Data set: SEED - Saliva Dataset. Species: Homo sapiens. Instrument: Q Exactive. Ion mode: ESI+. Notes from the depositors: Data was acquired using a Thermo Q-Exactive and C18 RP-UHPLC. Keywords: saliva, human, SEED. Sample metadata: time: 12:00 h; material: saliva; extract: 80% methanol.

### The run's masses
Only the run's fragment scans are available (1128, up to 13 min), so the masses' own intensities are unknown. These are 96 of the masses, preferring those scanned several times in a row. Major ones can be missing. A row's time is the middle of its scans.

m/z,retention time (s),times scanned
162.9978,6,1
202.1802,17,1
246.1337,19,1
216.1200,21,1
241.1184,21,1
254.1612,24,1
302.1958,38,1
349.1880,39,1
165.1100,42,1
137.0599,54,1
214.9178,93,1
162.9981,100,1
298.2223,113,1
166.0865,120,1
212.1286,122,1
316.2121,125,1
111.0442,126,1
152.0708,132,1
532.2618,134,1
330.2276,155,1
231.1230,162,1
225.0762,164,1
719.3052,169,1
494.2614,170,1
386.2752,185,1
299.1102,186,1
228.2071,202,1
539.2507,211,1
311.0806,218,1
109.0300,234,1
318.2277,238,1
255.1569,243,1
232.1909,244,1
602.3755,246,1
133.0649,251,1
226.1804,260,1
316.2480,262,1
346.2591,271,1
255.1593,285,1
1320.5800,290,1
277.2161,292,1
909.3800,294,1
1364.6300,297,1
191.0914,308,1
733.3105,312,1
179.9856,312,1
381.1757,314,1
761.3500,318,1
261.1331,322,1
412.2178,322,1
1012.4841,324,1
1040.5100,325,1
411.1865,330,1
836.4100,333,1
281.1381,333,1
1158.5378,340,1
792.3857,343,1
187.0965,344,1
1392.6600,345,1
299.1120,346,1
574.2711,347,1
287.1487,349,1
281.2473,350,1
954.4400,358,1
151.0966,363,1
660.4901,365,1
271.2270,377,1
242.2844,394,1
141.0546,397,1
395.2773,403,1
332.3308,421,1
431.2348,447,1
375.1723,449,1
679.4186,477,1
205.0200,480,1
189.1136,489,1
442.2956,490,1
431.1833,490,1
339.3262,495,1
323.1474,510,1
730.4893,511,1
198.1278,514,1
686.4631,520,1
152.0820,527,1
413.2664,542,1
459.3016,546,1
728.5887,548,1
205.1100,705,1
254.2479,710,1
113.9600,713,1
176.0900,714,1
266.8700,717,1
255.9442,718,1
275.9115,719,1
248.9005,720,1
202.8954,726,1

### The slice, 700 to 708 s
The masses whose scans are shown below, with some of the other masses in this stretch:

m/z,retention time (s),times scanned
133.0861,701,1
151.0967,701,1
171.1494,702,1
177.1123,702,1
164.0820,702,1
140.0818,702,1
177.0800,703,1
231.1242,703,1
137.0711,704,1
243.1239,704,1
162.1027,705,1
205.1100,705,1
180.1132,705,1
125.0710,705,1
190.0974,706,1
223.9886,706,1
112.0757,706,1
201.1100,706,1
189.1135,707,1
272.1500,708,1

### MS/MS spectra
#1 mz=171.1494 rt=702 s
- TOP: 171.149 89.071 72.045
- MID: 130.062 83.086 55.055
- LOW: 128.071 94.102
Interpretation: C9H19N2O+; most likely C9H18N2O as [M+H]+. No structure assigned.
Fragment ions: 171.149 C9H19N2O+ (precursor); 89.071 C3H9N2O+ loss of C6H10; 83.086 C6H11+ loss of C3H8N2O; 72.045 C3H6NO+ loss of C6H13N; 55.055 C4H7+ loss of C5H12N2O
Ranked candidates for C9H18N2O [M+H]+: 22% 3-Cyclohexyl-1,1-dimethylurea, CN(C)C(=O)NC1CCCCC1; 78% other

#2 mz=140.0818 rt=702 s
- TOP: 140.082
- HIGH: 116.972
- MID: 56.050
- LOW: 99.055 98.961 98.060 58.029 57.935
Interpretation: C6H10N3O+; most likely C6H9N3O as [M+H]+. No structure assigned.

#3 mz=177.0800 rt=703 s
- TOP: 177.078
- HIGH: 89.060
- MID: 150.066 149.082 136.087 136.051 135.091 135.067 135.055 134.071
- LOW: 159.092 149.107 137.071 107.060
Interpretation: C8H9N4O+; most likely C8H8N4O as [M+H]+. No structure assigned.
Fragment ions: 177.078 C8H9N4O+ (precursor); 150.066 C7H8N3O+ loss of HCN; 149.082 C7H9N4+ loss of CO; 137.071 C7H9N2O+ loss of CN2; 136.051 C6H6N3O+ loss of C2H3N; 135.067 C6H7N4+ loss of C2H2O; 135.055 C7H7N2O+ loss of CH2N2; 134.071 C7H8N3+ loss of HNCO; 107.060 C6H7N2+ loss of C2H2N2O

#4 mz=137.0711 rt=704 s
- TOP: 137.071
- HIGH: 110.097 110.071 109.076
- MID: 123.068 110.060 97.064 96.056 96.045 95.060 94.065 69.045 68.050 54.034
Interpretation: The ion is C7H9N2O+.
Fragment ions: 137.071 C7H9N2O+ (precursor); 110.060 C6H8NO+ loss of HCN; 109.076 C6H9N2+ loss of CO; 97.064 C6H9O+ loss of CN2; 96.045 C5H6NO+ loss of C2H3N; 95.060 C5H7N2+ loss of C2H2O; 94.065 C6H8N+ loss of HNCO; 69.045 C3H5N2+ loss of C4H4O; 68.050 C4H6N+ loss of C3H3NO; 54.034 C3H4N+ loss of C4H5NO

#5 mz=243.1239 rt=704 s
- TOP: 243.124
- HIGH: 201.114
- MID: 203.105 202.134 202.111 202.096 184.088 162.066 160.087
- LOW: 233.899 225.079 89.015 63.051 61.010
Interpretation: Ion formula probably C13H15N4O+.
Fragment ions: 243.124 C13H15N4O+ (precursor); 203.105 C11H13N3O+•; 202.111 C12H14N2O+•; 201.114 C11H13N4+ loss of C2H2O; 184.088 C11H10N3+ loss of C2H5NO; 162.066 C8H8N3O+ loss of C5H7N; 160.087 C9H10N3+ loss of C4H5NO
Ranked candidates for C13H14N4O [M+H]+: 5% N-[2-[6-(methylamino)pyrazin-2-yl]phenyl]acetamide, CNc1cncc(-c2ccccc2NC(C)=O)n1; 4% CC(=O)Nc1nc(C)c(-c2ccccc2)c(N)n1 (in silico); 3% CC(=O)Nc1nc(N)nc(C)c1-c1ccccc1 (in silico); 88% other

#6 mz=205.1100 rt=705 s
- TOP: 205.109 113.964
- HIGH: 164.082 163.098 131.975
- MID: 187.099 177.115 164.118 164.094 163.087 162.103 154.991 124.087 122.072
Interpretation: Mass differences fit H2O to 187.099, CO to 177.115. By mass alone: 163.098 C8H11N4+, 162.103 C9H12N3+, 124.087 C6H10N3+, 122.072 C6H8N3+. No formula scored well. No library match.

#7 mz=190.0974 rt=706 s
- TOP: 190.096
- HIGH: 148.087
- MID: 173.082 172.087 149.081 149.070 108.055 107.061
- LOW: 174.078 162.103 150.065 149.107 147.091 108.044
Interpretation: Mass differences fit H2O to 172.087, CO to 162.103, C2H2O to 148.087. By mass alone: 172.087 C10H10N3+, 162.103 C9H12N3+, 148.087 C8H10N3+, 108.055 C5H6N3+, 108.044 C6H6NO+, 107.061 C6H7N2+. No formula scored well. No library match.

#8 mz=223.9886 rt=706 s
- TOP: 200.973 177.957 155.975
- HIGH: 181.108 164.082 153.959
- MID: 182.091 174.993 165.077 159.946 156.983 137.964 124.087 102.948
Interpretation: Likely inorganic or metal-containing ion.

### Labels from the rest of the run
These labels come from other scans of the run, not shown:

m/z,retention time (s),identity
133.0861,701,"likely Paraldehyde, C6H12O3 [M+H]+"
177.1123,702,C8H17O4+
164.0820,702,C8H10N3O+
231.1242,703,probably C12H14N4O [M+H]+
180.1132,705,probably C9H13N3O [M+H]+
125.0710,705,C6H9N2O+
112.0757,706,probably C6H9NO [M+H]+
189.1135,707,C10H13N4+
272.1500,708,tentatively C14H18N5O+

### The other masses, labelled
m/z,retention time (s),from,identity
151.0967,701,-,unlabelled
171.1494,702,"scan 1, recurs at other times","probably C9H18N2O [M+H]+ (perhaps background, or a peak's tail)"
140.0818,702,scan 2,probably C6H9N3O [M+H]+
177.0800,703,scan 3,probably C8H8N4O [M+H]+
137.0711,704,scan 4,C7H9N2O+
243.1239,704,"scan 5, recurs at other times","tentatively C13H15N4O+ (perhaps background, or a peak's tail)"
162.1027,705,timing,probably [M+H-H2O]+ of the molecule that gives 180.1132 (C9H13N3O)
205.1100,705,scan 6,unlabelled
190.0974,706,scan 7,unlabelled
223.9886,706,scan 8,probably an inorganic or metal-containing ion
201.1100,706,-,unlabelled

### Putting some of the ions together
- At 705 s, 2 masses probably come from one molecule, C9H13N3O: 180.1132 [M+H]+ and 162.1027 [M+H-H2O]+.